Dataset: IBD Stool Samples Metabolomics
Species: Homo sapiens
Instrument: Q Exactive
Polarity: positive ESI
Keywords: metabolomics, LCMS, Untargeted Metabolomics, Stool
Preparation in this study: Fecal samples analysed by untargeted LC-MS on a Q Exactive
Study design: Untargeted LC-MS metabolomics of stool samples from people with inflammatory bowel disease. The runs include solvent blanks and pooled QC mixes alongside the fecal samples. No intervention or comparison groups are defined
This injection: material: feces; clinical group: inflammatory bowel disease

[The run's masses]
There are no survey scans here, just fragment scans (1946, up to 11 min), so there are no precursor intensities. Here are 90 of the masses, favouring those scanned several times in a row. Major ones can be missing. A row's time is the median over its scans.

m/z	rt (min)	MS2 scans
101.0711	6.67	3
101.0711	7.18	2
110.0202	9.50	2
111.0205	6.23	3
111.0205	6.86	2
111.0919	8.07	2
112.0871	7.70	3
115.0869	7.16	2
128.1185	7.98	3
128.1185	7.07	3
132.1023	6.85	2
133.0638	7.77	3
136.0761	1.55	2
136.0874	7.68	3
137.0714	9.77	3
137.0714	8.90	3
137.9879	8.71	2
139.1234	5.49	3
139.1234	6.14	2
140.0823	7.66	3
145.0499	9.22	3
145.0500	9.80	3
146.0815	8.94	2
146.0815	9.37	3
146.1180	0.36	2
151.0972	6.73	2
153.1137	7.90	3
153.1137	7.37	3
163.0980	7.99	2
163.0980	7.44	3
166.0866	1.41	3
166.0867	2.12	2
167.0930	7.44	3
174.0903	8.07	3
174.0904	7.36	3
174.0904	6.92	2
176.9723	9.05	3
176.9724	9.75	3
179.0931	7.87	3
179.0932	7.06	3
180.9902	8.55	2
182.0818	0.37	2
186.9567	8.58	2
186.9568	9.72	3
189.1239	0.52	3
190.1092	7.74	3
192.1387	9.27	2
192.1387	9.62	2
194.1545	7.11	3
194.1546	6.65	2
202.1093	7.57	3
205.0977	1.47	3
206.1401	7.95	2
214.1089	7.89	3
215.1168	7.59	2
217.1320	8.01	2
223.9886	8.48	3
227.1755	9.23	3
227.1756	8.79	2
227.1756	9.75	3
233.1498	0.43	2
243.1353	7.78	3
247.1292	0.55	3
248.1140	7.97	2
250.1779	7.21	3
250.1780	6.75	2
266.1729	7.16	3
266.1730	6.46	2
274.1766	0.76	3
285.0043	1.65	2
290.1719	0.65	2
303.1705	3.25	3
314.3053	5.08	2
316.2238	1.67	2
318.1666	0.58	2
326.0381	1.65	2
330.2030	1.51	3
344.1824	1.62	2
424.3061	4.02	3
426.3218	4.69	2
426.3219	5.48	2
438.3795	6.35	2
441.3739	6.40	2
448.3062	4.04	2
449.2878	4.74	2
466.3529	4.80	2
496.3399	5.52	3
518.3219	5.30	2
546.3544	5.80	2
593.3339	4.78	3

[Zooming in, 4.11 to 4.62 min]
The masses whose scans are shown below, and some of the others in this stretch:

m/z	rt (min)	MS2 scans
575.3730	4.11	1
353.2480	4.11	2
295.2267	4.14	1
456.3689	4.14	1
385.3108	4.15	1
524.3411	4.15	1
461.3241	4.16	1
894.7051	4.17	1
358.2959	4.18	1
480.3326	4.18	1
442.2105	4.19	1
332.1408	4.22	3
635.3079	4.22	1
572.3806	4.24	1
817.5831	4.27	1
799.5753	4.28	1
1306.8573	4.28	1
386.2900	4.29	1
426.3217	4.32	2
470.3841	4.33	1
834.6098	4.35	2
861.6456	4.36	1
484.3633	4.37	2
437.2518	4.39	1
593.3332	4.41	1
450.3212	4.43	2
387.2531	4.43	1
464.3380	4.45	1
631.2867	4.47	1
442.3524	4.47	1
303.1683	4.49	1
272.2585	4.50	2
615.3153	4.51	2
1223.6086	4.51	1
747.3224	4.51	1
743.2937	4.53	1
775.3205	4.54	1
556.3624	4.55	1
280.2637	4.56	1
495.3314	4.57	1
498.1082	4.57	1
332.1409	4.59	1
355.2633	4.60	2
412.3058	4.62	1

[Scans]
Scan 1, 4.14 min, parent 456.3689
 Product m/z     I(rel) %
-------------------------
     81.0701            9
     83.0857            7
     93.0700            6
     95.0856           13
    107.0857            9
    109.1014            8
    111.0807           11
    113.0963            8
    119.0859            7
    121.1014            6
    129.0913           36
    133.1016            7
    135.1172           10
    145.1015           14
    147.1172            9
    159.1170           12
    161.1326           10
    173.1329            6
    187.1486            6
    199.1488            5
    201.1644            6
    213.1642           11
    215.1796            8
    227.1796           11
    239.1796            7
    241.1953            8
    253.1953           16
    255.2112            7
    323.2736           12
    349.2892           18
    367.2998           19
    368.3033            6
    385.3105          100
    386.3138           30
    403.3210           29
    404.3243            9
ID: [M+NH4]+ of C26H46O5; a weak lead is CC(O)C(O)CCC(C)C1CCC2C3C(O)CC4CC(O)CCC4(C)C3CC(O)C12C or something close to it. (p = 0.52). Likely class: Steroids and steroid derivatives.
Assigned peaks: 81.0701 C6H9+ | 83.0857 C6H11+ | 93.0700 C7H9+ | 95.0856 C7H11+ | 107.0857 C8H11+ | 109.1014 C8H13+ | 111.0807 C7H11O+ | 113.0963 C7H13O+ | 119.0859 C9H11+ | 121.1014 C9H13+ | 129.0913 C7H13O2+ | 133.1016 C10H13+ | 135.1172 C10H15+ | 145.1015 C11H13+ | 147.1172 C11H15+ | 159.1170 C12H15+ | 161.1326 C12H17+ | 173.1329 C13H17+ | 187.1486 C14H19+ | 199.1488 C15H19+ | 201.1644 C15H21+ | 213.1642 C16H21+ | 215.1796 C16H23+ | 227.1796 C17H23+ | 239.1796 C18H23+ | 241.1953 C18H25+ | 323.2736 C24H35+ | 367.2998 C26H39O+ | 385.3105 C26H41O2+ | 403.3210 C26H43O3+ loss of 2 H2O + NH3
Candidates for C26H46O5 [M+NH4]+, with the chance of each: 22% CC(O)C(O)CCC(C)C1CCC2C3C(O)CC4CC(O)CCC4(C)C3CC(O)C12C | 13% CC(CCC(O)CCO)C1CCC2C3C(O)CC4CC(O)CCC4(C)C3CC(O)C12C | 65% none of these

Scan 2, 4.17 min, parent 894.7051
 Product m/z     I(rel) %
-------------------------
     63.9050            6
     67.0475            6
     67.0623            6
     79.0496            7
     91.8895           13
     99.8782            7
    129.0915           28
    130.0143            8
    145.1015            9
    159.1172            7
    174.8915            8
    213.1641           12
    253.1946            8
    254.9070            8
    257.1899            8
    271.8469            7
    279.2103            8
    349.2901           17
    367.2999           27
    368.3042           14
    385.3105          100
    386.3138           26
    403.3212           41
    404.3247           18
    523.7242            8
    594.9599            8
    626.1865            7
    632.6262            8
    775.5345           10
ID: Elutes with scan 1, and the two masses fit one molecule, C26H46O5, as [M+NH4]+ there and [2M+NH4]+ here. [2M+NH4]+ of C26H46O5; a weak lead is CC(O)C(O)CCC(C)C1CCC2C3C(O)CC4CC(O)CCC4(C)C3CC(O)C12C or something close to it. (p = 0.51). Likely class: Steroids and steroid derivatives. This ion alone may not settle the call.
Assigned peaks: 129.0915 C7H13O2+ | 130.0143 C4H4NO4+ | 145.1015 C11H13+ | 159.1172 C12H15+ | 213.1641 C16H21+ | 257.1899 C18H25O+ | 349.2901 C26H37+ | 367.2999 C26H39O+ | 385.3105 C26H41O2+ | 403.3212 C26H43O3+

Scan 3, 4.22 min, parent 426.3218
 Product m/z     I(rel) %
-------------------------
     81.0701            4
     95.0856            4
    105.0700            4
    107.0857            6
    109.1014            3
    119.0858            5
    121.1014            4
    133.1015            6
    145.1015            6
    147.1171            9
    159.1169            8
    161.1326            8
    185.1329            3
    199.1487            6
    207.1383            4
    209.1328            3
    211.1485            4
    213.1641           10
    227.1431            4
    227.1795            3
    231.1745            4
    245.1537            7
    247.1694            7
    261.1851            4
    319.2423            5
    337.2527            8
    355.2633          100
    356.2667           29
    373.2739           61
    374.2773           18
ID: C24H40O5, seen as [M+NH4]+. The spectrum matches cholic acid, C1(O)CC2C(C(O)CC3CC(O)CCC32C)C2CCC(C(C)CCC(=O)O)C12C (MSI level 2). Belongs to Lipids and lipid-like molecules > Steroids and steroid derivatives.
Assigned peaks: 81.0701 C6H9+ | 95.0856 C7H11+ | 105.0700 C8H9+ | 107.0857 C8H11+ | 119.0858 C9H11+ | 121.1014 C9H13+ | 133.1015 C10H13+ | 145.1015 C11H13+ | 147.1171 C11H15+ | 159.1169 C12H15+ | 161.1326 C12H17+ | 185.1329 C14H17+ | 199.1487 C15H19+ | 209.1328 C16H17+ | 213.1641 C16H21+ | 227.1431 C16H19O+ | 227.1795 C17H23+ | 337.2527 C24H33O+ | 355.2633 C24H35O2+ | 373.2739 C24H37O3+ loss of 2 H2O + NH3

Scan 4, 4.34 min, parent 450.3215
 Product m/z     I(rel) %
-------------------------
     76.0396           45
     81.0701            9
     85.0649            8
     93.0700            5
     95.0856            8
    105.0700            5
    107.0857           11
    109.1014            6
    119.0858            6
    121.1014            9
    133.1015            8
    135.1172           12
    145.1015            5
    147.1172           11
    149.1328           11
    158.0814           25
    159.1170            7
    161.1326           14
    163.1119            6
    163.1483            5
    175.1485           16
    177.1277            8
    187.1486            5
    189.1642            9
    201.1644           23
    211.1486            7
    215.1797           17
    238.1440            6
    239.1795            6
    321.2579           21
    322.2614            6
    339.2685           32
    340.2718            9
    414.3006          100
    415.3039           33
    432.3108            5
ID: [M+H]+, C26H43NO5, CC(CCC(=O)NCC(=O)O)C1CCC2C3C(O)CC4CC(O)CCC4(C)C3CCC12C, Glycoursodeoxycholic acid [level 2]. Class: Steroids and steroid derivatives.
Assigned peaks: 76.0396 C2H6NO2+ | 81.0701 C6H9+ | 85.0649 C5H9O+ | 93.0700 C7H9+ | 95.0856 C7H11+ | 105.0700 C8H9+ | 107.0857 C8H11+ | 109.1014 C8H13+ | 119.0858 C9H11+ | 121.1014 C9H13+ | 133.1015 C10H13+ | 135.1172 C10H15+ | 145.1015 C11H13+ | 147.1172 C11H15+ | 149.1328 C11H17+ | 158.0814 C7H12NO3+ (*C(C)CCC(=O)NCC(=O)O) | 159.1170 C12H15+ | 161.1326 C12H17+ | 163.1119 C11H15O+ | 163.1483 C12H19+ | 175.1485 C13H19+ | 177.1277 C12H17O+ | 187.1486 C14H19+ | 189.1642 C14H21+ | 201.1644 C15H21+ | 211.1486 C16H19+ | 215.1797 C16H23+ | 238.1440 C13H20NO3+ | 239.1795 C18H23+ | 321.2579 C24H33+ | 339.2685 C24H35O+ | 414.3006 C26H40NO3+ loss of 2 H2O | 432.3108 C26H42NO4+ loss of H2O

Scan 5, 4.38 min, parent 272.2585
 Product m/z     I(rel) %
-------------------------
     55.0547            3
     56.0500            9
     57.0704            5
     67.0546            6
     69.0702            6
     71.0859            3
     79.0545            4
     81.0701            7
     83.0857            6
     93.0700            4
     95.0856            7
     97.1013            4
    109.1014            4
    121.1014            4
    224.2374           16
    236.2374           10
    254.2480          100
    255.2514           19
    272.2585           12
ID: Level 3: related to SPB 17:1;O2, with -CH2 (-14.0157 Da). Formula C16H33NO2, [M+H]+. Most simply one CH2 fewer (demethylated form or lower homolog), position undetermined. Treat the relationship as a lead only.
Assigned peaks: 55.0547 C4H7+ | 56.0500 C3H6N+ | 57.0704 C4H9+ | 67.0546 C5H7+ | 69.0702 C5H9+ | 71.0859 C5H11+ | 79.0545 C6H7+ | 81.0701 C6H9+ | 83.0857 C6H11+ | 93.0700 C7H9+ | 95.0856 C7H11+ | 97.1013 C7H13+ | 109.1014 C8H13+ | 121.1014 C9H13+ | 224.2374 C15H30N+ loss of CH4O2 | 236.2374 C16H30N+ loss of 2 H2O | 254.2480 C16H32NO+ loss of H2O | 272.2585 C16H34NO2+ precursor

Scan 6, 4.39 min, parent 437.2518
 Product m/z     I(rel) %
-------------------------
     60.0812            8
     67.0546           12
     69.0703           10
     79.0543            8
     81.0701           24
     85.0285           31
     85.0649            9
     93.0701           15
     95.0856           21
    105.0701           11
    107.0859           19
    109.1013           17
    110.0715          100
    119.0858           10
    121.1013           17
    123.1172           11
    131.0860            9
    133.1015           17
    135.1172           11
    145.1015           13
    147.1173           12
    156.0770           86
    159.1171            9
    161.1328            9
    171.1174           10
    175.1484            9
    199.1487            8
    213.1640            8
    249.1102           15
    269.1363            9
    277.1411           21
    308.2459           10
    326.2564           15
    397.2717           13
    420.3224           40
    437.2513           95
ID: Small ions: 171.1174 C13H15+, 161.1328 C12H17+, 159.1171 C12H15+, 156.0770 C6H10N3O2+, 147.1173 C11H15+, 145.1015 C11H13+, 135.1172 C10H15+, 133.1015 C10H13+, 131.0860 C10H11+, 123.1172 C9H15+, 121.1013 C9H13+, 119.0858 C9H11+, 110.0715 C5H8N3+, 109.1013 C8H13+, 107.0859 C8H11+, 105.0701 C8H9+, 95.0856 C7H11+, 93.0701 C7H9+, 85.0649 C5H9O+, 85.0285 C4H5O2+, 81.0701 C6H9+, 79.0543 C6H7+, 69.0703 C5H9+, 67.0546 C5H7+, 60.0812 C3H10N+. Possible markers: 110.0715 (histidine immonium), 85.0285 (the acylcarnitine marker).

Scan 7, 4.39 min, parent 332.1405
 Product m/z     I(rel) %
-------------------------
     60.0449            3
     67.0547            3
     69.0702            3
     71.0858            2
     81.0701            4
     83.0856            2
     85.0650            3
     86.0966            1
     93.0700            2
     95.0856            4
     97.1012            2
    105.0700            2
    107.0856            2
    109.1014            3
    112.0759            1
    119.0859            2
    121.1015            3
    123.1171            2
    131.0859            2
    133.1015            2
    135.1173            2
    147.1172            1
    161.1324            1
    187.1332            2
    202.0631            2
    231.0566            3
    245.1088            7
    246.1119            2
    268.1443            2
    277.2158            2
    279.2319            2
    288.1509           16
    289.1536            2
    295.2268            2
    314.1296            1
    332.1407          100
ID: C17H19FN3O3+; most likely C17H18FN3O3 as [M+H]+. No structure assigned. (p = 0.97). Likely class: Quinolines and derivatives.
Assigned peaks: 60.0449 C2H6NO+ | 67.0547 C5H7+ | 69.0702 C5H9+ | 71.0858 C5H11+ | 81.0701 C6H9+ | 83.0856 C6H11+ | 85.0650 C5H9O+ | 86.0966 C5H12N+ | 93.0700 C7H9+ | 95.0856 C7H11+ | 97.1012 C7H13+ | 105.0700 C8H9+ | 107.0856 C8H11+ | 109.1014 C8H13+ | 112.0759 C6H10NO+ | 121.1015 C9H13+ | 123.1171 C9H15+ | 131.0859 C10H11+ | 133.1015 C10H13+ | 147.1172 C11H15+ | 161.1324 C12H17+ | 202.0631 C7H9FN3O3+ | 231.0566 C12H8FN2O2+ | 268.1443 C16H18N3O+ loss of CHFO2 | 288.1509 C16H19FN3O+ loss of CO2 | 314.1296 C17H17FN3O2+ loss of H2O | 332.1407 C17H19FN3O3+ precursor

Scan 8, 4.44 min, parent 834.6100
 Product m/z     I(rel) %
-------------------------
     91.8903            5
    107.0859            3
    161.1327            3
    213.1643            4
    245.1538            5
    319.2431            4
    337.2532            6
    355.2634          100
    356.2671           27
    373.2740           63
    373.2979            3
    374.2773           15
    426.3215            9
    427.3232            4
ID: This mass peaks at the same time as that of scan 3, and the two masses fit one molecule, C24H40O5, as [M+NH4]+ there and [2M+NH4]+ here. So this ion is probably C48H84NO10+.
Assigned peaks: 213.1643 C16H21+ | 245.1538 C16H21O2+ | 337.2532 C24H33O+ | 355.2634 C24H35O2+ | 373.2740 C24H37O3+ | 426.3215 C24H44NO5+

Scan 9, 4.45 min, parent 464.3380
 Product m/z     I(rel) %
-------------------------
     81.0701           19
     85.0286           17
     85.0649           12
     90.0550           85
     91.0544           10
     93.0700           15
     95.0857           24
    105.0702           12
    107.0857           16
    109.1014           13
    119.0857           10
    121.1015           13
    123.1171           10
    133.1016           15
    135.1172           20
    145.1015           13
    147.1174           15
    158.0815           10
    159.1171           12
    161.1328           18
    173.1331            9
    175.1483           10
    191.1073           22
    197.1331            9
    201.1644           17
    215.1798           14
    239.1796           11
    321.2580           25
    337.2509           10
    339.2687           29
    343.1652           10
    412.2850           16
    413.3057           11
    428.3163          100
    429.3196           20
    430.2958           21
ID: Likely Ala-DCA, CC(NC(=O)CCC(C)C1CCC2C3CCC4CC(O)CCC4(C)C3CC(O)C12C)C(=O)O or a close isomer (C27H45NO5, [M+H]+). (p = 0.85). Likely class: Steroids and steroid derivatives.
Assigned peaks: 81.0701 C6H9+ | 85.0286 C4H5O2+ | 85.0649 C5H9O+ | 90.0550 C3H8NO2+ | 91.0544 C7H7+ | 93.0700 C7H9+ | 95.0857 C7H11+ | 105.0702 C8H9+ | 107.0857 C8H11+ | 109.1014 C8H13+ | 119.0857 C9H11+ | 121.1015 C9H13+ | 123.1171 C9H15+ | 133.1016 C10H13+ | 135.1172 C10H15+ | 145.1015 C11H13+ | 147.1174 C11H15+ | 158.0815 C7H12NO3+ | 159.1171 C12H15+ | 161.1328 C12H17+ | 173.1331 C13H17+ | 175.1483 C13H19+ | 191.1073 C12H15O2+ | 197.1331 C15H17+ | 201.1644 C15H21+ | 215.1798 C16H23+ | 239.1796 C18H23+ | 321.2580 C24H33+ | 339.2687 C24H35O+ | 412.2850 C26H38NO3+ | 428.3163 C27H42NO3+ loss of 2 H2O | 430.2958 C26H40NO4+

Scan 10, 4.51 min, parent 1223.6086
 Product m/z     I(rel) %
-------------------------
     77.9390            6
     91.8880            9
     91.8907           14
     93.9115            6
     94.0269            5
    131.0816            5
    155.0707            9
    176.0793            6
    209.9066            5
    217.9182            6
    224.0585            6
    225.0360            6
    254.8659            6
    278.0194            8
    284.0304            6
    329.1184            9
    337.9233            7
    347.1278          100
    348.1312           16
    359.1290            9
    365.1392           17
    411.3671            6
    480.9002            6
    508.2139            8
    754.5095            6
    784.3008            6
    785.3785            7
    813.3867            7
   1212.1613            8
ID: Small ions: 155.0707 C8H11O3+, 131.0816 C5H11N2O2+.

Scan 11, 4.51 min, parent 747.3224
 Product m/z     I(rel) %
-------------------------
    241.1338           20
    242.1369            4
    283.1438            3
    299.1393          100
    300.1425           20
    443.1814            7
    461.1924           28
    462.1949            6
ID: [M+H]+ of C39H46N4O11; a weak lead is C=CC1=C(C)C(=Cc2[nH]c(Cc3[nH]c(C=C4NC(=O)C(C)=C4C=C)c(C)c3CCC(=O)OCC3OC(O)C(O)C(O)C3O)c(CCC(=O)O)c2C)NC1=O or something close to it. (p = 0.52).
Assigned peaks: 241.1338 C15H17N2O+ | 299.1393 C17H19N2O3+ | 443.1814 C23H27N2O7+ | 461.1924 C23H29N2O8+
Candidates for C39H46N4O11 [M+H]+, with the chance of each: 8% C=CC1=C(C)C(=Cc2[nH]c(Cc3[nH]c(C=C4NC(=O)C(C)=C4C=C)c(C)c3CCC(=O)OCC3OC(O)C(O)C(O)C3O)c(CCC(=O)O)c2C)NC1=O | 8% C=CC1=C(C)C(=Cc2[nH]c(Cc3[nH]c(C=C4NC(=O)C(C)=C4C=C)c(C)c3CCC(=O)O)c(CCC(=O)OC3OC(CO)C(O)C(O)C3O)c2C)NC1=O | 3% C=CC1=C(C)C(=Cc2[nH]c(Cc3[nH]c(C=C4NC(=O)C(C)=C4C=C)c(C)c3CCC(=O)O)c(CCC(=O)OC3C(O)OC(CO)C(O)C3O)c2C)NC1=O (in silico) | 81% none of these

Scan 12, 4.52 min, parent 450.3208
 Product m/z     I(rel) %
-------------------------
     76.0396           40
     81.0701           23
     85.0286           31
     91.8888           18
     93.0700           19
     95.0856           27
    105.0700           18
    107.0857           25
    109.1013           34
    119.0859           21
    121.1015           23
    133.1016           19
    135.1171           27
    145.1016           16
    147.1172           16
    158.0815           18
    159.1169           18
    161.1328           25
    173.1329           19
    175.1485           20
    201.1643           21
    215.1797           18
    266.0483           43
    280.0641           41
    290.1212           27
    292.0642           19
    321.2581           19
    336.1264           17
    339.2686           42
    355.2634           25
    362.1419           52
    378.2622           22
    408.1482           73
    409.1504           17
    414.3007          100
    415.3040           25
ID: C26H44NO5+; most likely C26H43NO5 as [M+H]+. No structure assigned. (p = 0.88). Likely class: Steroids and steroid derivatives.
Assigned peaks: 76.0396 C2H6NO2+ | 81.0701 C6H9+ | 85.0286 C4H5O2+ | 93.0700 C7H9+ | 95.0856 C7H11+ | 105.0700 C8H9+ | 107.0857 C8H11+ | 109.1013 C8H13+ | 119.0859 C9H11+ | 121.1015 C9H13+ | 133.1016 C10H13+ | 135.1171 C10H15+ | 145.1016 C11H13+ | 147.1172 C11H15+ | 158.0815 C7H12NO3+ | 159.1169 C12H15+ | 161.1328 C12H17+ | 173.1329 C13H17+ | 175.1485 C13H19+ | 201.1643 C15H21+ | 215.1797 C16H23+ | 321.2581 C24H33+ | 339.2686 C24H35O+ | 355.2634 C24H35O2+ | 414.3007 C26H40NO3+ loss of 2 H2O

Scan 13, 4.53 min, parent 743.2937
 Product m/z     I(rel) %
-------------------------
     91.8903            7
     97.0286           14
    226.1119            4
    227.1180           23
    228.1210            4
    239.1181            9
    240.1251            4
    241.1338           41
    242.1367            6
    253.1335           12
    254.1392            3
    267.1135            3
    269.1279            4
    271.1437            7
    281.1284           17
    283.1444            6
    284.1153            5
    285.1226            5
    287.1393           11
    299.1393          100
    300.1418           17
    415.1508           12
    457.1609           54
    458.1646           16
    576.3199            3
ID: Tentative composition C39H43N4O11+. (p = 0.77). Likely class: Tetrapyrroles and derivatives.
Assigned peaks: 97.0286 C5H5O2+ | 227.1180 C14H15N2O+ | 239.1181 C15H15N2O+ | 241.1338 C15H17N2O+ | 253.1335 C16H17N2O+ | 271.1437 C16H19N2O2+ | 281.1284 C17H17N2O2+ | 283.1444 C17H19N2O2+ | 287.1393 C16H19N2O3+ | 299.1393 C17H19N2O3+ | 415.1508 C21H23N2O7+ | 457.1609 C23H25N2O8+

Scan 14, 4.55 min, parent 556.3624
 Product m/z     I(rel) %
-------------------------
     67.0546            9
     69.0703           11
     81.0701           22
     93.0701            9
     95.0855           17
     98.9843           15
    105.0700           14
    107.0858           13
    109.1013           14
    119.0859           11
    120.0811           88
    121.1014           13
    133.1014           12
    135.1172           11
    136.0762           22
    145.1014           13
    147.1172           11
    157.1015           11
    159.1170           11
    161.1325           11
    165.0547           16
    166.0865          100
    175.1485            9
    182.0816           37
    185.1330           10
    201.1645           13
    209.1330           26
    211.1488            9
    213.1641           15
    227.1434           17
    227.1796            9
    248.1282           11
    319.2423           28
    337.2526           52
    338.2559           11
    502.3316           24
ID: C33H50NO6+; most likely C33H49NO6 as [M+H]+. No structure assigned. (p = 0.98). Likely class: Steroids and steroid derivatives.
Assigned peaks: 67.0546 C5H7+ | 69.0703 C5H9+ | 81.0701 C6H9+ | 93.0701 C7H9+ | 95.0855 C7H11+ | 105.0700 C8H9+ | 107.0858 C8H11+ | 109.1013 C8H13+ | 119.0859 C9H11+ | 120.0811 C8H10N+ | 121.1014 C9H13+ | 133.1014 C10H13+ | 135.1172 C10H15+ | 136.0762 C8H10NO+ | 145.1014 C11H13+ | 147.1172 C11H15+ | 157.1015 C12H13+ | 159.1170 C12H15+ | 161.1325 C12H17+ | 165.0547 C9H9O3+ | 166.0865 C9H12NO2+ | 175.1485 C13H19+ | 182.0816 C9H12NO3+ | 185.1330 C14H17+ | 201.1645 C15H21+ | 209.1330 C16H17+ | 211.1488 C16H19+ | 213.1641 C16H21+ | 227.1434 C16H19O+ | 227.1796 C17H23+ | 248.1282 C14H18NO3+ | 319.2423 C24H31+ | 337.2526 C24H33O+ | 502.3316 C33H44NO3+ loss of 3 H2O
Candidates for C33H49NO6 [M+H]+, with the chance of each: 26% Phe-CA, CC(CCC(=O)NC(Cc1ccccc1)C(=O)O)C1CCC2C3C(O)CC4CC(O)CCC4(C)C3CC(O)C12C | 12% Tyr-HDCA, CC(CCC(=O)NC(Cc1ccc(O)cc1)C(=O)O)C1CCC2C3CC(O)C4CC(O)CCC4(C)C3CCC12C (in silico) | 62% none of these

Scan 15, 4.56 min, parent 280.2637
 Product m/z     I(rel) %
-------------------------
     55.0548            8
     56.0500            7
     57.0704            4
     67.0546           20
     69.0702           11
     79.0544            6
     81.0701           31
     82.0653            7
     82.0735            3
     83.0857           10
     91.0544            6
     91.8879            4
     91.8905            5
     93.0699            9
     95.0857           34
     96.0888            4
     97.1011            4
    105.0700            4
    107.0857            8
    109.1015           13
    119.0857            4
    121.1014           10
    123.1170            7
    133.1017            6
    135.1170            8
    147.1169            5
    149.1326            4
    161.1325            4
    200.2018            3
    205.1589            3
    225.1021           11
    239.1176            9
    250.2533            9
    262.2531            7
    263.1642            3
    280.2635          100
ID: The ion is C18H34NO+. (p = 0.99).
Assigned peaks: 55.0548 C4H7+ | 56.0500 C3H6N+ | 57.0704 C4H9+ | 67.0546 C5H7+ | 69.0702 C5H9+ | 79.0544 C6H7+ | 81.0701 C6H9+ | 82.0653 C5H8N+ | 83.0857 C6H11+ | 91.0544 C7H7+ | 93.0699 C7H9+ | 95.0857 C7H11+ | 97.1011 C7H13+ | 105.0700 C8H9+ | 107.0857 C8H11+ | 109.1015 C8H13+ | 119.0857 C9H11+ | 121.1014 C9H13+ | 123.1170 C9H15+ | 133.1017 C10H13+ | 135.1170 C10H15+ | 147.1169 C11H15+ | 149.1326 C11H17+ | 200.2018 C12H26NO+ loss of C6H8 | 250.2533 C17H32N+ loss of CH2O | 262.2531 C18H32N+ loss of H2O | 280.2635 C18H34NO+ precursor

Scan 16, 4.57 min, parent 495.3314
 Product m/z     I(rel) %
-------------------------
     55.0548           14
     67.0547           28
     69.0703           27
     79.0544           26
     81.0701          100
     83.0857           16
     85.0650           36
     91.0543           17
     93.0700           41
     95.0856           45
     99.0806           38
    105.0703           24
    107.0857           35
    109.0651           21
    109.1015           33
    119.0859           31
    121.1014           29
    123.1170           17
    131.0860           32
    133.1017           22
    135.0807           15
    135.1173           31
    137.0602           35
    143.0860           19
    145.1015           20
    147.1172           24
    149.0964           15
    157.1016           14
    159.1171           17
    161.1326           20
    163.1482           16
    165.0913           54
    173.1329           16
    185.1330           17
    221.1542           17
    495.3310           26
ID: The ion is C28H47O7+. (p = 0.99).
Assigned peaks: 55.0548 C4H7+ | 67.0547 C5H7+ | 69.0703 C5H9+ | 79.0544 C6H7+ | 81.0701 C6H9+ | 83.0857 C6H11+ | 85.0650 C5H9O+ | 91.0543 C7H7+ | 93.0700 C7H9+ | 95.0856 C7H11+ | 99.0806 C6H11O+ | 105.0703 C8H9+ | 107.0857 C8H11+ | 109.0651 C7H9O+ | 109.1015 C8H13+ | 119.0859 C9H11+ | 121.1014 C9H13+ | 123.1170 C9H15+ | 131.0860 C10H11+ | 133.1017 C10H13+ | 135.0807 C9H11O+ | 135.1173 C10H15+ | 137.0602 C8H9O2+ | 143.0860 C11H11+ | 145.1015 C11H13+ | 147.1172 C11H15+ | 149.0964 C10H13O+ | 157.1016 C12H13+ | 159.1171 C12H15+ | 161.1326 C12H17+ | 163.1482 C12H19+ | 165.0913 C10H13O2+ | 173.1329 C13H17+ | 185.1330 C14H17+ | 221.1542 C14H21O2+ | 495.3310 C28H47O7+ precursor

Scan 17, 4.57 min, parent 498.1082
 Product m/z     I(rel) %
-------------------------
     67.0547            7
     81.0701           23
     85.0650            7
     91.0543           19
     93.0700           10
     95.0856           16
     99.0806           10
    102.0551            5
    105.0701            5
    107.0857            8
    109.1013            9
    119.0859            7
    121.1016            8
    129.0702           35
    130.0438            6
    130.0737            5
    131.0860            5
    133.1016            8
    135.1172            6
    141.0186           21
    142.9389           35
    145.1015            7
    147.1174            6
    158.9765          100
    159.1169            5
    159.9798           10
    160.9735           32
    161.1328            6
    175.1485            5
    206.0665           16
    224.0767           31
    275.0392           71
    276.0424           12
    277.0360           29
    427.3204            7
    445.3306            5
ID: Small ions: 161.1328 C12H17+, 159.1169 C12H15+, 147.1174 C11H15+, 145.1015 C11H13+, 141.0186 C6H5O4+, 135.1172 C10H15+, 133.1016 C10H13+, 131.0860 C10H11+, 129.0702 C10H9+, 121.1016 C9H13+, 119.0859 C9H11+, 109.1013 C8H13+, 107.0857 C8H11+, 105.0701 C8H9+, 102.0551 C4H8NO2+, 99.0806 C6H11O+, 95.0856 C7H11+, 93.0700 C7H9+, 91.0543 C7H7+, 85.0650 C5H9O+, 81.0701 C6H9+, 67.0547 C5H7+. Possible markers: 91.0543 (benzyl or tropylium).

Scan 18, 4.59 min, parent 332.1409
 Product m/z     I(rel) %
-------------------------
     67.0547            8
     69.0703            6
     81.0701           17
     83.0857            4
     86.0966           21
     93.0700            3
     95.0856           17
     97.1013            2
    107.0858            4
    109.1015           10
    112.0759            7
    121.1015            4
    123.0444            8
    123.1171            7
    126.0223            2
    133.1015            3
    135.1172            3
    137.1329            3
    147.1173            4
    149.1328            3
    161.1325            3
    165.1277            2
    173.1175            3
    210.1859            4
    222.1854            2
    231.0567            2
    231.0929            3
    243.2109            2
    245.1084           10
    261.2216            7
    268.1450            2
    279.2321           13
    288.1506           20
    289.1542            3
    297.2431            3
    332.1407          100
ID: C17H19FN3O3+; most likely C17H18FN3O3 as [M+H]+. No structure assigned. (p = 0.97). Likely class: Quinolines and derivatives.
Assigned peaks: 67.0547 C5H7+ | 69.0703 C5H9+ | 81.0701 C6H9+ | 83.0857 C6H11+ | 86.0966 C5H12N+ | 93.0700 C7H9+ | 95.0856 C7H11+ | 97.1013 C7H13+ | 107.0858 C8H11+ | 109.1015 C8H13+ | 112.0759 C6H10NO+ | 121.1015 C9H13+ | 123.0444 C7H7O2+ | 123.1171 C9H15+ | 133.1015 C10H13+ | 135.1172 C10H15+ | 149.1328 C11H17+ | 161.1325 C12H17+ | 165.1277 C11H17O+ | 231.0567 C12H8FN2O2+ | 268.1450 C16H18N3O+ loss of CHFO2 | 288.1506 C16H19FN3O+ loss of CO2 | 332.1407 C17H19FN3O3+ precursor

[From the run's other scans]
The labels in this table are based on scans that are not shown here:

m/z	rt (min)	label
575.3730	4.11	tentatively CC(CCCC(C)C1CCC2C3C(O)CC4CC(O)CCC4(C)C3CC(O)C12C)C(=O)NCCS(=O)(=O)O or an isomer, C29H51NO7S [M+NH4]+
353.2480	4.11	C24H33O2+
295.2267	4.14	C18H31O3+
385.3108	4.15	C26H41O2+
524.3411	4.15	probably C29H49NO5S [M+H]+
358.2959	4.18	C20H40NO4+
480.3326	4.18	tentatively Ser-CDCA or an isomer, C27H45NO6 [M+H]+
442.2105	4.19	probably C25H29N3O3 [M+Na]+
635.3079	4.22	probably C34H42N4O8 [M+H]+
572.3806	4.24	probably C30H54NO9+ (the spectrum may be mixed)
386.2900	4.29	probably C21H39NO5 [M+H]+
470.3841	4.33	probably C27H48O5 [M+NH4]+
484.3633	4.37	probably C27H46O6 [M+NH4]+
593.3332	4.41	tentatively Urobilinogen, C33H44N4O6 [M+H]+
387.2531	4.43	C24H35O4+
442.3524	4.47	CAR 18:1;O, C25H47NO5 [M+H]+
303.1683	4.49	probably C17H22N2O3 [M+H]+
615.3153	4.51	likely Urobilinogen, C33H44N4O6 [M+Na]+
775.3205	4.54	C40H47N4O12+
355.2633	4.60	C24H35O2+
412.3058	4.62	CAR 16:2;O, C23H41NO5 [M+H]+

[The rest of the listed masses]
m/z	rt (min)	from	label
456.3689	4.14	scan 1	tentatively CC(O)C(O)CCC(C)C1CCC2C3C(O)CC4CC(O)CCC4(C)C3CC(O)C12C or an isomer, C26H46O5 [M+NH4]+
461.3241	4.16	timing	probably [M+Na]+ of the molecule that gives 456.3689 (C26H46O5)
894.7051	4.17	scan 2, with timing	probably [2M+NH4]+ of the molecule that gives 456.3689 (C26H46O5)
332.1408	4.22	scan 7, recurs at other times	probably C17H18FN3O3 [M+H]+ (perhaps background, or a peak's tail)
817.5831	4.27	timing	probably [2M+H]+ of the molecule that gives 426.3217 (putatively cholic acid)
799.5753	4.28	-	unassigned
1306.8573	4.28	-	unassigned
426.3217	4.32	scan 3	putatively cholic acid, C24H40O5 [M+NH4]+
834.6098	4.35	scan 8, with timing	probably [2M+NH4]+ of the molecule that gives 426.3217 (putatively cholic acid)
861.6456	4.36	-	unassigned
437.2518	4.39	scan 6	unassigned
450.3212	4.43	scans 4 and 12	putatively Glycoursodeoxycholic acid, C26H43NO5 [M+H]+
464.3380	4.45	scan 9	likely Ala-DCA or an isomer, C27H45NO5 [M+H]+
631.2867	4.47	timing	probably [M+K]+ of the molecule that gives 593.3332 (tentatively Urobilinogen)
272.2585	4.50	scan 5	probably C16H33NO2 [M+H]+
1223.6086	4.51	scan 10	unassigned
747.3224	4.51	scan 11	tentatively C=CC1=C(C)C(=Cc2[nH]c(Cc3[nH]c(C=C4NC(=O)C(C)=C4C=C)c(C)c3CCC(=O)OCC3OC(O)C(O)C(O)C3O)c(CCC(=O)O)c2C)NC1=O or an isomer, C39H46N4O11 [M+H]+
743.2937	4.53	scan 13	tentatively C39H43N4O11+
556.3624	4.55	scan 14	probably C33H49NO6 [M+H]+
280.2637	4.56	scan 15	C18H34NO+
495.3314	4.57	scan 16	C28H47O7+
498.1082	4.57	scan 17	unassigned
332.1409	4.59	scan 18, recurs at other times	probably C17H18FN3O3 [M+H]+ (perhaps background, or a peak's tail)

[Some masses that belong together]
- At 4.14 min, 3 masses probably come from one molecule, tentatively CC(O)C(O)CCC(C)C1CCC2C3C(O)CC4CC(O)CCC4(C)C3CC(O)C12C or an isomer (C26H46O5): 456.3689 [M+NH4]+, 461.3241 [M+Na]+ and 894.7051 [2M+NH4]+.
- At 4.32 min, 3 masses probably come from one molecule, putatively cholic acid (C24H40O5): 426.3217 [M+NH4]+, 817.5831 [2M+H]+ and 834.6098 [2M+NH4]+.
- At 4.41 min, 2 masses probably come from one molecule, tentatively Urobilinogen (C33H44N4O6): 593.3332 [M+H]+ and 631.2867 [M+K]+.